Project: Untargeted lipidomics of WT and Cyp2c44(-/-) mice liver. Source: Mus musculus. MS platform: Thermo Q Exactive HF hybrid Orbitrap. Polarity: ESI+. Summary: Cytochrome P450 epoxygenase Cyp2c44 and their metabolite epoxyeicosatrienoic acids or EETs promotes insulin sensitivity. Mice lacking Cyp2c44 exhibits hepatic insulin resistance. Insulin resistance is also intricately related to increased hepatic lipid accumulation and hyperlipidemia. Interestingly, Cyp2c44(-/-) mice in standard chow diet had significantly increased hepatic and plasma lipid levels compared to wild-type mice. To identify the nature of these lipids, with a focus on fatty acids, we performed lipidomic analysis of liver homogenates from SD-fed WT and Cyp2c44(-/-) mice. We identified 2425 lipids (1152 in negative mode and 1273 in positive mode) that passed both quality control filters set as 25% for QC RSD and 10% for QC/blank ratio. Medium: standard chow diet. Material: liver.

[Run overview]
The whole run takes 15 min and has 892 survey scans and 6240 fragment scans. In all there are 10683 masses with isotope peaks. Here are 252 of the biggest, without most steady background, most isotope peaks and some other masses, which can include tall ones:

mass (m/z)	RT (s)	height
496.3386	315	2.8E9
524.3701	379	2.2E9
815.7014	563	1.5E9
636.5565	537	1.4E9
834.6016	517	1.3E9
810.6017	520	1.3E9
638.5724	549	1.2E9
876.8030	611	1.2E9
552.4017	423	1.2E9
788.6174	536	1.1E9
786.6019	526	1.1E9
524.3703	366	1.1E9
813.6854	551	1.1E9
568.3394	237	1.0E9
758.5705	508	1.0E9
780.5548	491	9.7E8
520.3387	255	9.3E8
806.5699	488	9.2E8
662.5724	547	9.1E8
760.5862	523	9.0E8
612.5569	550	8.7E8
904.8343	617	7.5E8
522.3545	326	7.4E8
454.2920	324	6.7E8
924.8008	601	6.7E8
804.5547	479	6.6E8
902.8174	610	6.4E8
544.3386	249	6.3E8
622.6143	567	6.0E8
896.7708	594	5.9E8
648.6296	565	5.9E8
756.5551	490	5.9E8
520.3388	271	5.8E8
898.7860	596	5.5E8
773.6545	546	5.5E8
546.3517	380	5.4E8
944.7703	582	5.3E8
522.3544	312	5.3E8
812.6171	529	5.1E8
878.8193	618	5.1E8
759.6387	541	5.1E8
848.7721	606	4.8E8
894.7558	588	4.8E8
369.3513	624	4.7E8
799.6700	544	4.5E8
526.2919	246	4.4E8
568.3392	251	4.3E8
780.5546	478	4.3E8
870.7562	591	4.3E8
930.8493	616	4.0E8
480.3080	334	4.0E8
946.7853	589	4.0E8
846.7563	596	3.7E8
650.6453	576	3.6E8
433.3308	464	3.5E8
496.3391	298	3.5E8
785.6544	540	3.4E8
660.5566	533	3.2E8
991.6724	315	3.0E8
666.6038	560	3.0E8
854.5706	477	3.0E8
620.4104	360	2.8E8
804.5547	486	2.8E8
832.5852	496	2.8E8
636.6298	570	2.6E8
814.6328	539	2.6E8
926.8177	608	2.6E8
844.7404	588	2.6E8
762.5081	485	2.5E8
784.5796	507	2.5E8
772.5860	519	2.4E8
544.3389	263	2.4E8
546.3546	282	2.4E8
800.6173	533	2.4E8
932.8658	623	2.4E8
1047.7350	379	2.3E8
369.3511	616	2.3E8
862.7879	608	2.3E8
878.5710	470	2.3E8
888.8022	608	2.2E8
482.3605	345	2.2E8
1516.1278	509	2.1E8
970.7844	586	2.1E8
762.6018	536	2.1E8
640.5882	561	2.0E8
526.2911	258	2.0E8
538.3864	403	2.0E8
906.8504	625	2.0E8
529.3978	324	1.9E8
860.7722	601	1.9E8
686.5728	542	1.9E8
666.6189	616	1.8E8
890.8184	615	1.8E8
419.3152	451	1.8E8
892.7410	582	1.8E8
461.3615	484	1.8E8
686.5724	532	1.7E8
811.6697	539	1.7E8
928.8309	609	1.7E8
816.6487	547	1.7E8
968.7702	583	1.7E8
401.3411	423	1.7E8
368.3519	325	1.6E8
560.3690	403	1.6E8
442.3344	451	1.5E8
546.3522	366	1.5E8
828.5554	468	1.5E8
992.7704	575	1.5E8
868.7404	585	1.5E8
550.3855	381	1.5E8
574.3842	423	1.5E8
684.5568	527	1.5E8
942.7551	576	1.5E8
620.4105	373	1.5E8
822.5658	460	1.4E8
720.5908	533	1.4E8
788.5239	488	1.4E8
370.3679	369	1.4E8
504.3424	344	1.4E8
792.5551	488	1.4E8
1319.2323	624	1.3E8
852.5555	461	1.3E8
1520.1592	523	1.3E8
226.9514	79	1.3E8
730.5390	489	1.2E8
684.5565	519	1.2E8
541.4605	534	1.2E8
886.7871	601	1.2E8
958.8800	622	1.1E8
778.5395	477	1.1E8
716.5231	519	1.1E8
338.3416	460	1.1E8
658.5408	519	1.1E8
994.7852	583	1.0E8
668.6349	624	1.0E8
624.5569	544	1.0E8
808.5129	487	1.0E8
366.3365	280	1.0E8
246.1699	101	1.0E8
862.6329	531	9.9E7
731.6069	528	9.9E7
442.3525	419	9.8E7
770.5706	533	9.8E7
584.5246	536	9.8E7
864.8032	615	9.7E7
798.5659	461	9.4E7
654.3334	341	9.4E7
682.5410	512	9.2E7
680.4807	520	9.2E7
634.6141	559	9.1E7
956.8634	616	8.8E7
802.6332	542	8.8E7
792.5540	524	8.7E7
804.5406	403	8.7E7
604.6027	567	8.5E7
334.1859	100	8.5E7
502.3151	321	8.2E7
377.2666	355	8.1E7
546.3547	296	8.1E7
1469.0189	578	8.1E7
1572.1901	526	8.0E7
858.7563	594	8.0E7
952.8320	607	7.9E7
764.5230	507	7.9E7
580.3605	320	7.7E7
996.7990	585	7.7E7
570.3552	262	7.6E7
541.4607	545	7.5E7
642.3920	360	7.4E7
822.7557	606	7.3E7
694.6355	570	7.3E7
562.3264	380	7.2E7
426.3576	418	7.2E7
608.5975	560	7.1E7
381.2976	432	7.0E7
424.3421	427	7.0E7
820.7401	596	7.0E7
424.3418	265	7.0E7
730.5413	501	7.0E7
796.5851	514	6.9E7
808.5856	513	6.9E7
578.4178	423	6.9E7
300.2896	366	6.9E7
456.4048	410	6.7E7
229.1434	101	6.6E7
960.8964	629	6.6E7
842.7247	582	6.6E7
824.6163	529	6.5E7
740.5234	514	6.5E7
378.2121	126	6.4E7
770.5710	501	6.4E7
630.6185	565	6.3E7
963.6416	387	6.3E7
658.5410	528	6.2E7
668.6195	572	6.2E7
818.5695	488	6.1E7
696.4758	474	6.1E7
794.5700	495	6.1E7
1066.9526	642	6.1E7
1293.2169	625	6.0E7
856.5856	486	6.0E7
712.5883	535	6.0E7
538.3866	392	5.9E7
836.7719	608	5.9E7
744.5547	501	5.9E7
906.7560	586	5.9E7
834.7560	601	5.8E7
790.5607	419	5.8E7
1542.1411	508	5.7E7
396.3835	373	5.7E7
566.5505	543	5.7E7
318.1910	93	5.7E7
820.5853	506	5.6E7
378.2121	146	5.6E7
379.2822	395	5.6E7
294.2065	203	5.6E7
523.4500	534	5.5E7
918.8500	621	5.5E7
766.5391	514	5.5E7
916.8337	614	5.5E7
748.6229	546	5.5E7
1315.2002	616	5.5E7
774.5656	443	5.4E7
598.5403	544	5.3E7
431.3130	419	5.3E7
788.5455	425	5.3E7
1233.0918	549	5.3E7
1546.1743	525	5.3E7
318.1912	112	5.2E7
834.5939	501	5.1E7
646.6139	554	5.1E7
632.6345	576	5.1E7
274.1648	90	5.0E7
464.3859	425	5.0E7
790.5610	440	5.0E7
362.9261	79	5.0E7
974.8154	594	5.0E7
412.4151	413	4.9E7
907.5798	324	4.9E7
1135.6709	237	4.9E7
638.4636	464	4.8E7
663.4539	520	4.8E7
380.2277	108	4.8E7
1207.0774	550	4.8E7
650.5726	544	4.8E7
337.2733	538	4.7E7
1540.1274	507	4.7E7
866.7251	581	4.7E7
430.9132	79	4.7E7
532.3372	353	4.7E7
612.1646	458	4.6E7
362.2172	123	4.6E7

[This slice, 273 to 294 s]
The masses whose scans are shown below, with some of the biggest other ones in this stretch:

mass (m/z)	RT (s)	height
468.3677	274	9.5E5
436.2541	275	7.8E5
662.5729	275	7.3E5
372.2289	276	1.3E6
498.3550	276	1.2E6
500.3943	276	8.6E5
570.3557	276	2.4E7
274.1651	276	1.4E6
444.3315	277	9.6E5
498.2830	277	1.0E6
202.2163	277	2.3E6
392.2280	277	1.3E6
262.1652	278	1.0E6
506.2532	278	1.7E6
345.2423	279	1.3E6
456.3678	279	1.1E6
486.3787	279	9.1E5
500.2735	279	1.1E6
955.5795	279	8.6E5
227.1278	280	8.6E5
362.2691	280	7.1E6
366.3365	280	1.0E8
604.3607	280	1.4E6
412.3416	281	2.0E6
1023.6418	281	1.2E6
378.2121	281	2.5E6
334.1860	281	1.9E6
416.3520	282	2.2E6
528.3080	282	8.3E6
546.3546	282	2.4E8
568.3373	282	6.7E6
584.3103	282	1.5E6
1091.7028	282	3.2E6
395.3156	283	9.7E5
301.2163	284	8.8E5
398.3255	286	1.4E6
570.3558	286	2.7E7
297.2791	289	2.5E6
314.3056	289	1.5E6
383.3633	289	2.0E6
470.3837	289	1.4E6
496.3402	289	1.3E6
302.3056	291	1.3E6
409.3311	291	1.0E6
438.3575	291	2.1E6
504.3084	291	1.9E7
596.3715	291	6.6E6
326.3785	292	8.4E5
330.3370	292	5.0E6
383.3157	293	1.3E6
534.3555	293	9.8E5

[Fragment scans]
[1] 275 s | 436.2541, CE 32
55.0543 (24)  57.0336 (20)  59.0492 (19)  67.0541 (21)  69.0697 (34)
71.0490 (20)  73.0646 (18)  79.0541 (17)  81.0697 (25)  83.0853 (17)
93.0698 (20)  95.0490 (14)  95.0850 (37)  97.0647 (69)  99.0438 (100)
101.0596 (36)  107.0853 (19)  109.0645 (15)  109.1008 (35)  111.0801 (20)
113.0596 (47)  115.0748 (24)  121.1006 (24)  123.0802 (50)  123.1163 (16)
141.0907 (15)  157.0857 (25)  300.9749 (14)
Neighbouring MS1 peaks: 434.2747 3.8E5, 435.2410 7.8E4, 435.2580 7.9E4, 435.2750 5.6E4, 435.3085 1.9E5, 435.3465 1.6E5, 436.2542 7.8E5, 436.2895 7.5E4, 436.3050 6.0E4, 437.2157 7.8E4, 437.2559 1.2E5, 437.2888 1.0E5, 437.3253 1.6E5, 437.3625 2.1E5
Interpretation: Ion C20H38NO9+, likely [M+NH4]+ of C20H34O9; structure open. Confidence 0.83.
Assigned peaks: m/z 55.0543 C4H7+ | m/z 57.0336 C3H5O+ | m/z 59.0492 C3H7O+ | m/z 67.0541 C5H7+ | m/z 69.0697 C5H9+ | m/z 71.0490 C4H7O+ | m/z 73.0646 C4H9O+ | m/z 79.0541 C6H7+ | m/z 81.0697 C6H9+ | m/z 83.0853 C6H11+ | m/z 93.0698 C7H9+ | m/z 95.0490 C6H7O+ | m/z 95.0850 C7H11+ | m/z 97.0647 C6H9O+ | m/z 99.0438 C5H7O2+ | m/z 101.0596 C5H9O2+ | m/z 107.0853 C8H11+ | m/z 109.0645 C7H9O+ | m/z 109.1008 C8H13+ | m/z 111.0801 C7H11O+ | m/z 113.0596 C6H9O2+ | m/z 115.0748 C6H11O2+ | m/z 141.0907 C8H13O2+ | m/z 157.0857 C8H13O3+

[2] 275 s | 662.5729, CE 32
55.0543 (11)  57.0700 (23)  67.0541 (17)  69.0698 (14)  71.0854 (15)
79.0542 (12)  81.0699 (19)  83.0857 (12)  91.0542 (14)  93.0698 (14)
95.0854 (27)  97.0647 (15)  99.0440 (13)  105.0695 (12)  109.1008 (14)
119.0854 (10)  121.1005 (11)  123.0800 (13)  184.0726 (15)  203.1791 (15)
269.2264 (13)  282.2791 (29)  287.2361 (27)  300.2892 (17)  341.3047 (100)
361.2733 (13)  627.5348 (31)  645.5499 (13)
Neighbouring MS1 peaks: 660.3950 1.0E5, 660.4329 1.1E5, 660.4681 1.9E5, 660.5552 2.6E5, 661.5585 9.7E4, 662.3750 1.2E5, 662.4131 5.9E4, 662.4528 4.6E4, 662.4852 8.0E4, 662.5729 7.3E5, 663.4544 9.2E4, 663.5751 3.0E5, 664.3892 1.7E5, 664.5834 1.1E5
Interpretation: Ion formula C41H76NO5+; adduct and structure open. Confidence 1.00. Likely class: Glycerolipids.
Assigned peaks: m/z 55.0543 C4H7+ | m/z 57.0700 C4H9+ | m/z 67.0541 C5H7+ | m/z 69.0698 C5H9+ | m/z 71.0854 C5H11+ | m/z 79.0542 C6H7+ | m/z 81.0699 C6H9+ | m/z 83.0857 C6H11+ | m/z 91.0542 C7H7+ | m/z 93.0698 C7H9+ | m/z 95.0854 C7H11+ | m/z 97.0647 C6H9O+ | m/z 99.0440 C5H7O2+ | m/z 105.0695 C8H9+ | m/z 109.1008 C8H13+ | m/z 119.0854 C9H11+ | m/z 203.1791 C15H23+ | m/z 269.2264 C20H29+ | m/z 282.2791 C18H36NO+ | m/z 287.2361 C20H31O+ | m/z 300.2892 C18H38NO2+ | m/z 341.3047 C21H41O3+ | m/z 361.2733 C23H37O3+ | m/z 627.5348 C41H71O4+ (loss of H2O + NH3)

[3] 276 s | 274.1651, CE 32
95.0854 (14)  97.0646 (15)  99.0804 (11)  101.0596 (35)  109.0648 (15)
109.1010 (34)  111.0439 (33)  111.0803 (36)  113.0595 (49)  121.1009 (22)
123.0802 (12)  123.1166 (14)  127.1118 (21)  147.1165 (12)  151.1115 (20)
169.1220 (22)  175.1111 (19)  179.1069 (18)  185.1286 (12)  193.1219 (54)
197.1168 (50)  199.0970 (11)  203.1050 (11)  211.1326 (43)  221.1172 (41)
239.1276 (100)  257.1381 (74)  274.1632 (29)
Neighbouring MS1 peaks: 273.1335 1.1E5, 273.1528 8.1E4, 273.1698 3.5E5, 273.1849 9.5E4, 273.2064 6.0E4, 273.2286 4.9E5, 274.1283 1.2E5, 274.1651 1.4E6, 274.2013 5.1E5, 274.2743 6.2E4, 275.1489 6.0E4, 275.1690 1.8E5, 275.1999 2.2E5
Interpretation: Ion formula C13H24NO5+; adduct and structure open. Confidence 0.99.
Assigned peaks: m/z 95.0854 C7H11+ | m/z 97.0646 C6H9O+ | m/z 99.0804 C6H11O+ | m/z 101.0596 C5H9O2+ | m/z 109.0648 C7H9O+ | m/z 109.1010 C8H13+ | m/z 111.0439 C6H7O2+ | m/z 111.0803 C7H11O+ | m/z 113.0595 C6H9O2+ | m/z 127.1118 C8H15O+ | m/z 147.1165 C11H15+ | m/z 151.1115 C10H15O+ | m/z 169.1220 C10H17O2+ | m/z 175.1111 C12H15O+ | m/z 179.1069 C11H15O2+ | m/z 193.1219 C12H17O2+ | m/z 197.1168 C11H17O3+ (loss of C2H7NO2) | m/z 199.0970 C10H15O4+ (loss of C3H9NO) | m/z 203.1050 C13H15O2+ | m/z 211.1326 C12H19O3+ (loss of CH5NO2) | m/z 221.1172 C13H17O3+ (loss of 2 H2O + NH3) | m/z 239.1276 C13H19O4+ (loss of H2O + NH3) | m/z 257.1381 C13H21O5+ (loss of NH3) | m/z 274.1632 C13H24NO5+ (precursor)

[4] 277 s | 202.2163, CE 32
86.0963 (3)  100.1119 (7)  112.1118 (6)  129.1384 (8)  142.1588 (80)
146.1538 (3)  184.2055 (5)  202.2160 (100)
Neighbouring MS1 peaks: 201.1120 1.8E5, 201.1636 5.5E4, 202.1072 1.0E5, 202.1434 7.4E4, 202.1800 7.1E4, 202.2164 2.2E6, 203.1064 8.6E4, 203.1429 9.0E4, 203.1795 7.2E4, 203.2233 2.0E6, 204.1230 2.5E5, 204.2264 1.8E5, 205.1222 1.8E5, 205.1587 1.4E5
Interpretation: Ion C12H28NO+, likely [M+H]+ of C12H27NO; structure open. Confidence 0.97.
Ranked candidates for C12H27NO [M+H]+: 4-(dibutylamino)butan-2-ol, CCCCN(CCCC)CCC(C)O (in silico) 0.16 | not listed 0.84
Assigned peaks: m/z 100.1119 C6H14N+ | m/z 142.1588 C9H20N+ (loss of C3H8O) | m/z 184.2055 C12H26N+ (loss of H2O) | m/z 202.2160 C12H28NO+ (precursor)

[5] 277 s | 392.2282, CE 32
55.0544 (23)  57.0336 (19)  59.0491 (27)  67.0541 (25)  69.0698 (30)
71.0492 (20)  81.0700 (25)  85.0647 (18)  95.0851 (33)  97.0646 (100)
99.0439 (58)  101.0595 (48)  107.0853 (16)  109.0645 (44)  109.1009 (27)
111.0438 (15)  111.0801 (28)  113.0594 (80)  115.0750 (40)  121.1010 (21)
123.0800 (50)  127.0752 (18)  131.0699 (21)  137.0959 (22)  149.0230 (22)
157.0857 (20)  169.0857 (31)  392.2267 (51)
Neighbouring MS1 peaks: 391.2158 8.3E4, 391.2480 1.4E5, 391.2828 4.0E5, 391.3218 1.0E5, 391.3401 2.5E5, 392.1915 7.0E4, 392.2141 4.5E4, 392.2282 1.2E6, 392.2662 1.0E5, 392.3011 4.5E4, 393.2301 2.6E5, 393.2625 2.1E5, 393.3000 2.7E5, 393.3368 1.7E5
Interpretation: Ion C18H34NO8+, likely [M+NH4]+ of C18H30O8; structure open. Confidence 0.96.
Assigned peaks: m/z 55.0544 C4H7+ | m/z 57.0336 C3H5O+ | m/z 59.0491 C3H7O+ | m/z 67.0541 C5H7+ | m/z 69.0698 C5H9+ | m/z 71.0492 C4H7O+ | m/z 81.0700 C6H9+ | m/z 85.0647 C5H9O+ | m/z 95.0851 C7H11+ | m/z 97.0646 C6H9O+ | m/z 99.0439 C5H7O2+ | m/z 101.0595 C5H9O2+ | m/z 107.0853 C8H11+ | m/z 109.0645 C7H9O+ | m/z 109.1009 C8H13+ | m/z 111.0438 C6H7O2+ | m/z 111.0801 C7H11O+ | m/z 113.0594 C6H9O2+ | m/z 115.0750 C6H11O2+ | m/z 127.0752 C7H11O2+ | m/z 131.0699 C6H11O3+ | m/z 137.0959 C9H13O+ | m/z 149.0230 C8H5O3+ | m/z 157.0857 C8H13O3+ | m/z 169.0857 C9H13O3+ | m/z 392.2267 C18H34NO8+ (precursor)

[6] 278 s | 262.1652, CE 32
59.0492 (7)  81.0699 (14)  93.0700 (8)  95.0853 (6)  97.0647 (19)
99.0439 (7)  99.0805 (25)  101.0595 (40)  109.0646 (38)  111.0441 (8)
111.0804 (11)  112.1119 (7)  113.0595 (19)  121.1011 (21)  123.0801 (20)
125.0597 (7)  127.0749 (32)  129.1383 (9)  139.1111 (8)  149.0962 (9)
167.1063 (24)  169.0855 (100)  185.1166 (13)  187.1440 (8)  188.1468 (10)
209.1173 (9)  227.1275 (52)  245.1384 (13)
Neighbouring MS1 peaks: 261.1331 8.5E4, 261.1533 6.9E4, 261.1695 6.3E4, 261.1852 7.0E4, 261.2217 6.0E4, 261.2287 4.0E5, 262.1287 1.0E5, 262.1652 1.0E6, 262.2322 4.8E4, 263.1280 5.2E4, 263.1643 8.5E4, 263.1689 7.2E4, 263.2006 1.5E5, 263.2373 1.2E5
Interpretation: Ion formula C12H24NO5+; adduct and structure open. Confidence 1.00.
Assigned peaks: m/z 59.0492 C3H7O+ | m/z 81.0699 C6H9+ | m/z 93.0700 C7H9+ | m/z 95.0853 C7H11+ | m/z 97.0647 C6H9O+ | m/z 99.0439 C5H7O2+ | m/z 99.0805 C6H11O+ | m/z 101.0595 C5H9O2+ | m/z 109.0646 C7H9O+ | m/z 111.0441 C6H7O2+ | m/z 111.0804 C7H11O+ | m/z 113.0595 C6H9O2+ | m/z 125.0597 C7H9O2+ | m/z 127.0749 C7H11O2+ | m/z 139.1111 C9H15O+ | m/z 149.0962 C10H13O+ | m/z 167.1063 C10H15O2+ | m/z 169.0855 C9H13O3+ | m/z 185.1166 C10H17O3+ (loss of C2H7NO2) | m/z 209.1173 C12H17O3+ (loss of 2 H2O + NH3) | m/z 227.1275 C12H19O4+ (loss of H2O + NH3) | m/z 245.1384 C12H21O5+ (loss of NH3)

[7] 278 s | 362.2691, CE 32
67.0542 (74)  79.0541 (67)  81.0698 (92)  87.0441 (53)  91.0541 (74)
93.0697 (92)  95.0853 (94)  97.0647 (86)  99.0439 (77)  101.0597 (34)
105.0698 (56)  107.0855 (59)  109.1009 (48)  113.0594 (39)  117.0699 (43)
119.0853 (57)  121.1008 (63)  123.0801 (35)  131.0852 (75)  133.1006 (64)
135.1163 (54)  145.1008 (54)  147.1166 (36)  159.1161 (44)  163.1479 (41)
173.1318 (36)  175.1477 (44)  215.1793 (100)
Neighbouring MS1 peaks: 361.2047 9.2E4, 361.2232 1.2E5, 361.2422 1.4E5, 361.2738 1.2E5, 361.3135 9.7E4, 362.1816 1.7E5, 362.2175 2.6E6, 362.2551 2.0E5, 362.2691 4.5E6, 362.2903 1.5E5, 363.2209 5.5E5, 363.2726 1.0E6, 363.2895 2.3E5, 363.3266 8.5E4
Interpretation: Ion formula C22H36NO3+; adduct and structure open. Confidence 0.99.
Assigned peaks: m/z 67.0542 C5H7+ | m/z 79.0541 C6H7+ | m/z 81.0698 C6H9+ | m/z 87.0441 C4H7O2+ | m/z 91.0541 C7H7+ | m/z 93.0697 C7H9+ | m/z 95.0853 C7H11+ | m/z 97.0647 C6H9O+ | m/z 99.0439 C5H7O2+ | m/z 101.0597 C5H9O2+ | m/z 105.0698 C8H9+ | m/z 107.0855 C8H11+ | m/z 109.1009 C8H13+ | m/z 113.0594 C6H9O2+ | m/z 117.0699 C9H9+ | m/z 119.0853 C9H11+ | m/z 131.0852 C10H11+ | m/z 133.1006 C10H13+ | m/z 135.1163 C10H15+ | m/z 145.1008 C11H13+ | m/z 147.1166 C11H15+ | m/z 159.1161 C12H15+ | m/z 163.1479 C12H19+ | m/z 173.1318 C13H17+ | m/z 175.1477 C13H19+ | m/z 215.1793 C16H23+

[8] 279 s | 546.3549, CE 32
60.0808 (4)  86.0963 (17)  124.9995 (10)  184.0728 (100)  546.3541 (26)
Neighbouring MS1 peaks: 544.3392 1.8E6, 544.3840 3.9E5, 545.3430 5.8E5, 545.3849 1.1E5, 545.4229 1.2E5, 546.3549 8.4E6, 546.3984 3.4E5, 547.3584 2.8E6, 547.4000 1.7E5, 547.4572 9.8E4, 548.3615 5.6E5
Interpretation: [M+H]+ of LPC 20:3, C28H52NO7P (rule-based lipid annotation).
Assigned peaks: m/z 60.0808 C3H10N+ | m/z 86.0963 C5H12N+ | m/z 124.9995 C2H6O4P+ | m/z 184.0728 C5H15NO4P+ | m/z 546.3541 C28H53NO7P+ (precursor)

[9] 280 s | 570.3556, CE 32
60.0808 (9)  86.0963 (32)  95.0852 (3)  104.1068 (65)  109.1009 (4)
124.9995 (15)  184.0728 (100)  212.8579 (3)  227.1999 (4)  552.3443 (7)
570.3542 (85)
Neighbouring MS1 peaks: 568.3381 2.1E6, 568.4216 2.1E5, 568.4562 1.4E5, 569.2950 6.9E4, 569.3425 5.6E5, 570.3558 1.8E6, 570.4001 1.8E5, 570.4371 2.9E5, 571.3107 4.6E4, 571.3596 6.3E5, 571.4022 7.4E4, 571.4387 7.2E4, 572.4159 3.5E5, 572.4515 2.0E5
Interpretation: Ion formula C30H53NO7P+; adduct and structure open. Confidence 1.00. Likely class: Glycerophospholipids.
Assigned peaks: m/z 60.0808 C3H10N+ | m/z 86.0963 C5H12N+ | m/z 104.1068 C5H14NO+ | m/z 124.9995 C2H6O4P+ | m/z 184.0728 C5H15NO4P+ | m/z 552.3443 C30H51NO6P+ (loss of H2O) | m/z 570.3542 C30H53NO7P+ (precursor)

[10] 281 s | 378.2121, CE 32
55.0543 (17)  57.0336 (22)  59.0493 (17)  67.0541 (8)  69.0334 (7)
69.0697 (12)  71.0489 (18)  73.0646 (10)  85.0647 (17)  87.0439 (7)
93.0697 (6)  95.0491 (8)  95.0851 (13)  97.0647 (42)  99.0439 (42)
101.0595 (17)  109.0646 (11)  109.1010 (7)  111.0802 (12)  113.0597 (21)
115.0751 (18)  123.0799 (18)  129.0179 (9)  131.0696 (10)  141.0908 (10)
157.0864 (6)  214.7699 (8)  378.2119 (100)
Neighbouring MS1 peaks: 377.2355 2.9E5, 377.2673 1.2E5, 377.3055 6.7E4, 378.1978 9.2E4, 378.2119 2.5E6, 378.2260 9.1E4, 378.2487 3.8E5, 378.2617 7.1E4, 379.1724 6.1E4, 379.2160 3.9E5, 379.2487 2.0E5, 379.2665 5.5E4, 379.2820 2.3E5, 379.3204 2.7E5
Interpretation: Ion C17H32NO8+, likely [M+NH4]+ of C17H28O8; structure open. A better scan would help confirm this. Confidence 0.76.
Assigned peaks: m/z 55.0543 C4H7+ | m/z 57.0336 C3H5O+ | m/z 59.0493 C3H7O+ | m/z 67.0541 C5H7+ | m/z 69.0334 C4H5O+ | m/z 69.0697 C5H9+ | m/z 71.0489 C4H7O+ | m/z 73.0646 C4H9O+ | m/z 85.0647 C5H9O+ | m/z 87.0439 C4H7O2+ | m/z 93.0697 C7H9+ | m/z 95.0491 C6H7O+ | m/z 95.0851 C7H11+ | m/z 97.0647 C6H9O+ | m/z 99.0439 C5H7O2+ | m/z 101.0595 C5H9O2+ | m/z 109.0646 C7H9O+ | m/z 109.1010 C8H13+ | m/z 111.0802 C7H11O+ | m/z 113.0597 C6H9O2+ | m/z 115.0751 C6H11O2+ | m/z 129.0179 C5H5O4+ | m/z 131.0696 C6H11O3+ | m/z 141.0908 C8H13O2+ | m/z 157.0864 C8H13O3+ | m/z 378.2119 C17H32NO8+ (precursor)

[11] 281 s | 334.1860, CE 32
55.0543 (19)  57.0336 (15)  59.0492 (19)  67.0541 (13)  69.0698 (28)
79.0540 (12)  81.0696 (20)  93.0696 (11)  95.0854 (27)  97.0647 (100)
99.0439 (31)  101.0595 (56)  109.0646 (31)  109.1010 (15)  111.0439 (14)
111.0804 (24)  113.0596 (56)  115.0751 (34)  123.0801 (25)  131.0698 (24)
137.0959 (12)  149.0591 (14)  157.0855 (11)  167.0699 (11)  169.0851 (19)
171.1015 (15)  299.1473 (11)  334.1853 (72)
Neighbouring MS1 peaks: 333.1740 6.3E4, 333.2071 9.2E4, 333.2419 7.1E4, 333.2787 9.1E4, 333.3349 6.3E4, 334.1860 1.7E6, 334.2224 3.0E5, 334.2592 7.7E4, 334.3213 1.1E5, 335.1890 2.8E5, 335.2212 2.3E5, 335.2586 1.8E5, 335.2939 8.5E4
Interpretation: Ion C15H28NO7+, likely [M+NH4]+ of C15H24O7; structure open. Confidence 0.90.
Assigned peaks: m/z 55.0543 C4H7+ | m/z 57.0336 C3H5O+ | m/z 59.0492 C3H7O+ | m/z 67.0541 C5H7+ | m/z 69.0698 C5H9+ | m/z 79.0540 C6H7+ | m/z 81.0696 C6H9+ | m/z 93.0696 C7H9+ | m/z 95.0854 C7H11+ | m/z 97.0647 C6H9O+ | m/z 99.0439 C5H7O2+ | m/z 101.0595 C5H9O2+ | m/z 109.0646 C7H9O+ | m/z 109.1010 C8H13+ | m/z 111.0439 C6H7O2+ | m/z 111.0804 C7H11O+ | m/z 113.0596 C6H9O2+ | m/z 115.0751 C6H11O2+ | m/z 131.0698 C6H11O3+ | m/z 137.0959 C9H13O+ | m/z 149.0591 C9H9O2+ | m/z 157.0855 C8H13O3+ | m/z 167.0699 C9H11O3+ | m/z 169.0851 C9H13O3+ | m/z 171.1015 C9H15O3+ | m/z 299.1473 C15H23O6+ (loss of H2O + NH3) | m/z 334.1853 C15H28NO7+ (precursor)

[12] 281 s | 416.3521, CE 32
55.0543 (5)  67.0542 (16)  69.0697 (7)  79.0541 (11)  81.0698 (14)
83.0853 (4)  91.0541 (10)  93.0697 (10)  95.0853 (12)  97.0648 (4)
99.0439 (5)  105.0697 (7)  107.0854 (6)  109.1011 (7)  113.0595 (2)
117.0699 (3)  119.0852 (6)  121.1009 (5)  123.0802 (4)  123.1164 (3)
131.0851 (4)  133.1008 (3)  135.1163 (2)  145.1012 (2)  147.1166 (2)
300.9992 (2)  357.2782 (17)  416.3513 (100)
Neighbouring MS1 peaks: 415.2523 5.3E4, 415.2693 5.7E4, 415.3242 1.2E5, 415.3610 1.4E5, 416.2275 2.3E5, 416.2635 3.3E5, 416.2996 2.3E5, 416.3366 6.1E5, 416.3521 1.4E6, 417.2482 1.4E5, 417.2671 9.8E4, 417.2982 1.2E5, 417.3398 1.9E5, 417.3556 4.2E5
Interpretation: Ion C27H46NO2+, likely [M]+ of C27H46NO2; structure open. Confidence 0.86.
Assigned peaks: m/z 55.0543 C4H7+ | m/z 67.0542 C5H7+ | m/z 69.0697 C5H9+ | m/z 79.0541 C6H7+ | m/z 81.0698 C6H9+ | m/z 83.0853 C6H11+ | m/z 91.0541 C7H7+ | m/z 93.0697 C7H9+ | m/z 95.0853 C7H11+ | m/z 97.0648 C6H9O+ | m/z 99.0439 C5H7O2+ | m/z 105.0697 C8H9+ | m/z 107.0854 C8H11+ | m/z 109.1011 C8H13+ | m/z 113.0595 C6H9O2+ | m/z 117.0699 C9H9+ | m/z 119.0852 C9H11+ | m/z 131.0851 C10H11+ | m/z 133.1008 C10H13+ | m/z 135.1163 C10H15+ | m/z 145.1012 C11H13+ | m/z 147.1166 C11H15+ | m/z 357.2782 C24H37O2+ (loss of C3H9N) | m/z 416.3513 C27H46NO2+ (precursor)

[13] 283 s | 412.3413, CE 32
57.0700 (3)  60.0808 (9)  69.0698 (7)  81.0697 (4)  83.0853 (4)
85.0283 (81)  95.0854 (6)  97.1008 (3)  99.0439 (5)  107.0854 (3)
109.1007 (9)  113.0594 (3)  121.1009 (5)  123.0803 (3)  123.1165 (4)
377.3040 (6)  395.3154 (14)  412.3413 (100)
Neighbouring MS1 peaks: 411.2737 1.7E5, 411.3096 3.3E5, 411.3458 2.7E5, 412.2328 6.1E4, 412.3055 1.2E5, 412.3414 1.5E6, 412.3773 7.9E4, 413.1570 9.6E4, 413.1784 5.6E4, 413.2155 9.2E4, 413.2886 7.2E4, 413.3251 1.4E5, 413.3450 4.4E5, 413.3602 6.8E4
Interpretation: Fragments are those of a acylcarnitine. Mass fits CAR 17:1, C24H45NO4, as [M+H]+. Double-bond position and branching are not determined.
Assigned peaks: m/z 60.0808 C3H10N+ | m/z 69.0698 C5H9+ | m/z 81.0697 C6H9+ | m/z 83.0853 C6H11+ | m/z 85.0283 C4H5O2+ | m/z 95.0854 C7H11+ | m/z 99.0439 C5H7O2+ | m/z 109.1007 C8H13+ | m/z 377.3040 C24H41O3+ (loss of H2O + NH3) | m/z 395.3154 C24H43O4+ (loss of NH3) | m/z 412.3413 C24H46NO4+ (precursor)

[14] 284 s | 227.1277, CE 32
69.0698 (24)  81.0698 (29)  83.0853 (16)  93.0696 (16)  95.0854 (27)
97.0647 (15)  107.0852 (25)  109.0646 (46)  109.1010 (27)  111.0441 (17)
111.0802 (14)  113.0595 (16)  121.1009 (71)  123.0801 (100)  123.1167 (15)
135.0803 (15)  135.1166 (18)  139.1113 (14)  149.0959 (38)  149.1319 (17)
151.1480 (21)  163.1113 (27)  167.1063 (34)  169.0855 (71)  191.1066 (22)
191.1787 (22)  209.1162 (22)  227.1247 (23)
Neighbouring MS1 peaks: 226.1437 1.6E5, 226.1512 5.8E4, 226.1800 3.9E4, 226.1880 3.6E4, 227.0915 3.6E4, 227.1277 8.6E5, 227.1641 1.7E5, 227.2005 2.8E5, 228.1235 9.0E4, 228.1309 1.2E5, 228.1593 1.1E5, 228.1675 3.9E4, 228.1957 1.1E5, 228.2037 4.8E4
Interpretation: Ion formula C12H19O4+; adduct and structure open. Confidence 0.99.
Assigned peaks: m/z 69.0698 C5H9+ | m/z 81.0698 C6H9+ | m/z 83.0853 C6H11+ | m/z 93.0696 C7H9+ | m/z 95.0854 C7H11+ | m/z 97.0647 C6H9O+ | m/z 107.0852 C8H11+ | m/z 109.0646 C7H9O+ | m/z 109.1010 C8H13+ | m/z 111.0441 C6H7O2+ | m/z 111.0802 C7H11O+ | m/z 113.0595 C6H9O2+ | m/z 135.0803 C9H11O+ (loss of C3H8O3) | m/z 135.1166 C10H15+ (loss of C2H4O4) | m/z 139.1113 C9H15O+ (loss of C3H4O3) | m/z 149.0959 C10H13O+ (loss of C2H6O3) | m/z 149.1319 C11H17+ (loss of CH2O4) | m/z 163.1113 C11H15O+ (loss of CH2O2 + H2O) | m/z 167.1063 C10H15O2+ (loss of C2H4O2) | m/z 169.0855 C9H13O3+ (loss of C3H6O) | m/z 191.1066 C12H15O2+ (loss of 2 H2O) | m/z 209.1162 C12H17O3+ (loss of H2O) | m/z 227.1247 C12H19O4+ (precursor)

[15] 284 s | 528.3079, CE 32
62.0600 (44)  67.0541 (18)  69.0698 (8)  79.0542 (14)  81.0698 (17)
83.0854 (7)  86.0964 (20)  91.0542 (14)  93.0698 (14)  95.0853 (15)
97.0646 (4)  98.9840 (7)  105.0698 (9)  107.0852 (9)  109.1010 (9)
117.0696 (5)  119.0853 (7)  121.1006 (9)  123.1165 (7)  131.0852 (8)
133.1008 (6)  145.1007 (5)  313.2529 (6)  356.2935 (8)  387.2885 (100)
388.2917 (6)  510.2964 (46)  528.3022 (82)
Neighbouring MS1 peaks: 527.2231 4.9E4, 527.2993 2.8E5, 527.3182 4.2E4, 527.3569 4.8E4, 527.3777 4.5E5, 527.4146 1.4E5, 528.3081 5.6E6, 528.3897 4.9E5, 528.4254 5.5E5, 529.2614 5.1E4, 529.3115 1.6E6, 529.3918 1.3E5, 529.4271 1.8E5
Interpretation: lysophosphatidylethanolamine; LPE 22:5; C27H46NO7P; [M+H]+.
Assigned peaks: m/z 62.0600 C2H8NO+ | m/z 67.0541 C5H7+ | m/z 69.0698 C5H9+ | m/z 79.0542 C6H7+ | m/z 81.0698 C6H9+ | m/z 83.0854 C6H11+ | m/z 91.0542 C7H7+ | m/z 93.0698 C7H9+ | m/z 95.0853 C7H11+ | m/z 97.0646 C6H9O+ | m/z 98.9840 H4O4P+ | m/z 105.0698 C8H9+ | m/z 107.0852 C8H11+ | m/z 109.1010 C8H13+ | m/z 117.0696 C9H9+ | m/z 119.0853 C9H11+ | m/z 131.0852 C10H11+ | m/z 133.1008 C10H13+ | m/z 145.1007 C11H13+ | m/z 313.2529 C22H33O+ | m/z 356.2935 C24H38NO+ | m/z 387.2885 C25H39O3+ | m/z 510.2964 C27H45NO6P+ (loss of H2O) | m/z 528.3022 C27H47NO7P+ (precursor)

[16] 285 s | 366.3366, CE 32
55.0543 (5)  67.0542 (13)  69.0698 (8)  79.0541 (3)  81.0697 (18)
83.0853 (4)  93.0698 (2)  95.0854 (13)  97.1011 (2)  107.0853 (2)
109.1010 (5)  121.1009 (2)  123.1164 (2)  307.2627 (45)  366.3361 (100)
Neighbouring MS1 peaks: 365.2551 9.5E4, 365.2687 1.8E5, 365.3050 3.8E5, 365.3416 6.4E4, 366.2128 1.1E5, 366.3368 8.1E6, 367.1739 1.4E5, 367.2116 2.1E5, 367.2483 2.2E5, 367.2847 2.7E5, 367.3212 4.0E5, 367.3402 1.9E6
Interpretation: A weak lead: FA 18:2 ester of choline, C23H44NO2, [M]+. Confidence 0.65.
Assigned peaks: m/z 55.0543 C4H7+ | m/z 67.0542 C5H7+ | m/z 69.0698 C5H9+ | m/z 79.0541 C6H7+ | m/z 81.0697 C6H9+ | m/z 83.0853 C6H11+ | m/z 93.0698 C7H9+ | m/z 95.0854 C7H11+ | m/z 107.0853 C8H11+ | m/z 109.1010 C8H13+ | m/z 307.2627 C20H35O2+ (loss of C3H9N) | m/z 366.3361 C23H44NO2+ (precursor)

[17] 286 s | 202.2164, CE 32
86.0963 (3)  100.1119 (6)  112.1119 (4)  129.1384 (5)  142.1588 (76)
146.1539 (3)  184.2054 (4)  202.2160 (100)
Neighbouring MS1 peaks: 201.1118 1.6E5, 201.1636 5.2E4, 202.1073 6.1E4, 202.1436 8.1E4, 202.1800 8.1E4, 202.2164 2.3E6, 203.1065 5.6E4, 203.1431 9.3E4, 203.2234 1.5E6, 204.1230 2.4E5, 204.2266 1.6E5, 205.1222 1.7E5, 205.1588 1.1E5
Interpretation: Ion C12H28NO+, likely [M+H]+ of C12H27NO; structure open. Confidence 0.97.
Ranked candidates for C12H27NO [M+H]+: 4-(dibutylamino)butan-2-ol, CCCCN(CCCC)CCC(C)O (in silico) 0.16 | not listed 0.84
Assigned peaks: m/z 100.1119 C6H14N+ | m/z 142.1588 C9H20N+ (loss of C3H8O) | m/z 184.2054 C12H26N+ (loss of H2O) | m/z 202.2160 C12H28NO+ (precursor)

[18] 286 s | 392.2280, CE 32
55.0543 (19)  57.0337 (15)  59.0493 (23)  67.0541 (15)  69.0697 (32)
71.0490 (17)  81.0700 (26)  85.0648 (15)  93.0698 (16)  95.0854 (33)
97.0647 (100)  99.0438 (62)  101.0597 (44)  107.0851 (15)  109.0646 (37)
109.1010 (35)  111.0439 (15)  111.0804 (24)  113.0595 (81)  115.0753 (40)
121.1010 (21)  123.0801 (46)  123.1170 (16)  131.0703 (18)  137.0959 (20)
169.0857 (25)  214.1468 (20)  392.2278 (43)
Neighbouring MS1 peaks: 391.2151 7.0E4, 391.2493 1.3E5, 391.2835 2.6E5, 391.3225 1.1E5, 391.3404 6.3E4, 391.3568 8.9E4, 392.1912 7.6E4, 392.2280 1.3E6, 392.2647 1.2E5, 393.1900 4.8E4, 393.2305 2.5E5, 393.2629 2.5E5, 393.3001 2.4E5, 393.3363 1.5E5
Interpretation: Ion C18H34NO8+, likely [M+NH4]+ of C18H30O8; structure open. Confidence 0.96.
Assigned peaks: m/z 55.0543 C4H7+ | m/z 57.0337 C3H5O+ | m/z 59.0493 C3H7O+ | m/z 67.0541 C5H7+ | m/z 69.0697 C5H9+ | m/z 71.0490 C4H7O+ | m/z 81.0700 C6H9+ | m/z 85.0648 C5H9O+ | m/z 93.0698 C7H9+ | m/z 95.0854 C7H11+ | m/z 97.0647 C6H9O+ | m/z 99.0438 C5H7O2+ | m/z 101.0597 C5H9O2+ | m/z 107.0851 C8H11+ | m/z 109.0646 C7H9O+ | m/z 109.1010 C8H13+ | m/z 111.0439 C6H7O2+ | m/z 111.0804 C7H11O+ | m/z 113.0595 C6H9O2+ | m/z 115.0753 C6H11O2+ | m/z 131.0703 C6H11O3+ | m/z 137.0959 C9H13O+ | m/z 169.0857 C9H13O3+ | m/z 392.2278 C18H34NO8+ (precursor)

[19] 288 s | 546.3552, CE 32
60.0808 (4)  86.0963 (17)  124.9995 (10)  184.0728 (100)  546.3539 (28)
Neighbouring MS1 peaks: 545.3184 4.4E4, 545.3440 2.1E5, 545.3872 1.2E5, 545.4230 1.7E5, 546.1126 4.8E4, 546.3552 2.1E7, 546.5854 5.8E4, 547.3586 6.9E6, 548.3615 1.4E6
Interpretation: Ion C28H53NO7P+, likely [M+H]+ of C28H52NO7P; structure open. Confidence 0.76. Likely class: Glycerophospholipids.
Assigned peaks: m/z 86.0963 C5H12N+ | m/z 124.9995 C2H6O4P+ | m/z 184.0728 C5H15NO4P+ | m/z 546.3539 C28H53NO7P+ (precursor)

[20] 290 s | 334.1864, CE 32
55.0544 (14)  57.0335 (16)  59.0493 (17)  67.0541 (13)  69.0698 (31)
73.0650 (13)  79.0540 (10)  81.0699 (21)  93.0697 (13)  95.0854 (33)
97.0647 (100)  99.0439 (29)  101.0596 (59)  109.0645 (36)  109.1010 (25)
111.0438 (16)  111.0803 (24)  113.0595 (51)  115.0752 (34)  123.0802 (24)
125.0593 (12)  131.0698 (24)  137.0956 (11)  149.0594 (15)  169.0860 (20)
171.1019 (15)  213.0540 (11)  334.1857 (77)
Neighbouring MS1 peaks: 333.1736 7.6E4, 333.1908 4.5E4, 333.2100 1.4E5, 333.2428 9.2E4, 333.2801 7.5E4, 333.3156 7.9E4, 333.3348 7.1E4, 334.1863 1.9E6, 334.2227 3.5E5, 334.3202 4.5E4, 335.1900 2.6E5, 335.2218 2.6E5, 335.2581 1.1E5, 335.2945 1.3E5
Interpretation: Ion formula C15H28NO7+; adduct and structure open. Confidence 0.98.
Assigned peaks: m/z 55.0544 C4H7+ | m/z 57.0335 C3H5O+ | m/z 59.0493 C3H7O+ | m/z 67.0541 C5H7+ | m/z 69.0698 C5H9+ | m/z 73.0650 C4H9O+ | m/z 79.0540 C6H7+ | m/z 81.0699 C6H9+ | m/z 93.0697 C7H9+ | m/z 95.0854 C7H11+ | m/z 97.0647 C6H9O+ | m/z 99.0439 C5H7O2+ | m/z 101.0596 C5H9O2+ | m/z 109.0645 C7H9O+ | m/z 109.1010 C8H13+ | m/z 111.0438 C6H7O2+ | m/z 111.0803 C7H11O+ | m/z 113.0595 C6H9O2+ | m/z 115.0752 C6H11O2+ | m/z 125.0593 C7H9O2+ | m/z 131.0698 C6H11O3+ | m/z 137.0956 C9H13O+ | m/z 149.0594 C9H9O2+ | m/z 169.0860 C9H13O3+ | m/z 171.1019 C9H15O3+ | m/z 334.1857 C15H28NO7+ (precursor)

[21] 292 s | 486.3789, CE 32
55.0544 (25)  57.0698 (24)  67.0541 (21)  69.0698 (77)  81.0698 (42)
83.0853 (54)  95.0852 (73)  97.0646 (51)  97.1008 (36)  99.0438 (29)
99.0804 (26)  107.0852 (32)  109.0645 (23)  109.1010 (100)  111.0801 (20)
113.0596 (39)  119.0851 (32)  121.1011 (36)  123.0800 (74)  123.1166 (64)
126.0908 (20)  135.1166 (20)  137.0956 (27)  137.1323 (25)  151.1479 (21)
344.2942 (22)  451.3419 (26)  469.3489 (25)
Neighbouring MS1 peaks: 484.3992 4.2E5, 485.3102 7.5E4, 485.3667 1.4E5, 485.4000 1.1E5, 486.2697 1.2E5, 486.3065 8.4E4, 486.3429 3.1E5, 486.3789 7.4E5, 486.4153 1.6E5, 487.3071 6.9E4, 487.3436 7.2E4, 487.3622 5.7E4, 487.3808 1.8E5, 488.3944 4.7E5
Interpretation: Best ion formula, uncertain: C27H52NO6+. Confidence 0.86.
Assigned peaks: m/z 55.0544 C4H7+ | m/z 57.0698 C4H9+ | m/z 67.0541 C5H7+ | m/z 69.0698 C5H9+ | m/z 81.0698 C6H9+ | m/z 83.0853 C6H11+ | m/z 95.0852 C7H11+ | m/z 97.0646 C6H9O+ | m/z 97.1008 C7H13+ | m/z 99.0438 C5H7O2+ | m/z 99.0804 C6H11O+ | m/z 107.0852 C8H11+ | m/z 109.0645 C7H9O+ | m/z 109.1010 C8H13+ | m/z 111.0801 C7H11O+ | m/z 113.0596 C6H9O2+ | m/z 119.0851 C9H11+ | m/z 135.1166 C10H15+ | m/z 137.0956 C9H13O+ | m/z 137.1323 C10H17+ | m/z 151.1479 C11H19+ | m/z 451.3419 C27H47O5+ (loss of H2O + NH3) | m/z 469.3489 C27H49O6+ (loss of NH3)

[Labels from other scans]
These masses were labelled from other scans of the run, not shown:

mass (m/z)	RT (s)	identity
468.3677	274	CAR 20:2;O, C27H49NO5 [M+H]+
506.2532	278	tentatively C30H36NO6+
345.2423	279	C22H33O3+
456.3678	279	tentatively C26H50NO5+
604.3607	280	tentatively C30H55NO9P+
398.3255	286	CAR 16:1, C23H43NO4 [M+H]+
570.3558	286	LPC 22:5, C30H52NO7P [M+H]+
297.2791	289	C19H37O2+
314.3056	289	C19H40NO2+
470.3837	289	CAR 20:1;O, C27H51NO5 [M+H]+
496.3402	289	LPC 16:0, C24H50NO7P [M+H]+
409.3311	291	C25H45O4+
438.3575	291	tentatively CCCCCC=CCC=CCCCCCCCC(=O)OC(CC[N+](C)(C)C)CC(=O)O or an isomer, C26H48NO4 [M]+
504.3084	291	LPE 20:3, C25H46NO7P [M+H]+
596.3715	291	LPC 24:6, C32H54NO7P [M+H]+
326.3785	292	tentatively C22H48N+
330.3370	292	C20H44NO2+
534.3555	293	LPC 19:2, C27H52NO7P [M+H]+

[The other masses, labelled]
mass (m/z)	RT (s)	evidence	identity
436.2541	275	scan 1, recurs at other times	probably C20H34O9 [M+NH4]+ (perhaps background, or a peak's tail)
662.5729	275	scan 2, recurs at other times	C41H76NO5+ (perhaps background, or a peak's tail)
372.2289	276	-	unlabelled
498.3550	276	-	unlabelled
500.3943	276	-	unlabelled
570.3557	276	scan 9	C30H53NO7P+
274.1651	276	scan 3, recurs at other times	C13H24NO5+ (perhaps background, or a peak's tail)
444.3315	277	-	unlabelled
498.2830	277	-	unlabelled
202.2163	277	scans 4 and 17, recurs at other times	probably C12H27NO [M+H]+ (perhaps background, or a peak's tail)
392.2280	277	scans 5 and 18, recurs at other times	probably C18H30O8 [M+NH4]+ (perhaps background, or a peak's tail)
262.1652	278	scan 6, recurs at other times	C12H24NO5+ (perhaps background, or a peak's tail)
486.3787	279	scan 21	tentatively C27H52NO6+
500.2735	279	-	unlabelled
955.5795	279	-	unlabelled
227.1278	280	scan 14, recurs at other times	C12H19O4+ (perhaps background, or a peak's tail)
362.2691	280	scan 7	C22H36NO3+
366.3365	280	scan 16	tentatively FA 18:2 ester of choline, C23H44NO2 [M]+
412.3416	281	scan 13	CAR 17:1, C24H45NO4 [M+H]+
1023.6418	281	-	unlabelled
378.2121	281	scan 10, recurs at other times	probably C17H28O8 [M+NH4]+ (perhaps background, or a peak's tail)
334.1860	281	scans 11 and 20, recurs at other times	probably C15H24O7 [M+NH4]+ (perhaps background, or a peak's tail)
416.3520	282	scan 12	probably C27H46NO2 [M]+
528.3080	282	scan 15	LPE 22:5, C27H46NO7P [M+H]+
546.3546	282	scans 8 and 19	LPC 20:3, C28H52NO7P [M+H]+
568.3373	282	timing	probably [M+Na]+ of the molecule that gives 546.3546 (LPC 20:3)
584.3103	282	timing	probably [M+K]+ of the molecule that gives 546.3546 (LPC 20:3)
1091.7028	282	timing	probably [2M+H]+ of the molecule that gives 546.3546 (LPC 20:3)
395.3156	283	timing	probably [M+H-NH3]+ of the molecule that gives 412.3416 (CAR 17:1)
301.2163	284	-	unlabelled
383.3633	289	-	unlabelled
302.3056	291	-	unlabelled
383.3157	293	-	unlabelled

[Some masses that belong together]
- At 281 s, 2 masses probably come from one molecule, CAR 17:1 (C24H45NO4): 412.3416 [M+H]+ and 395.3156 [M+H-NH3]+.
- At 282 s, 4 masses probably come from one molecule, LPC 20:3 (C28H52NO7P): 546.3546 [M+H]+, 568.3373 [M+Na]+, 584.3103 [M+K]+ and 1091.7028 [2M+H]+.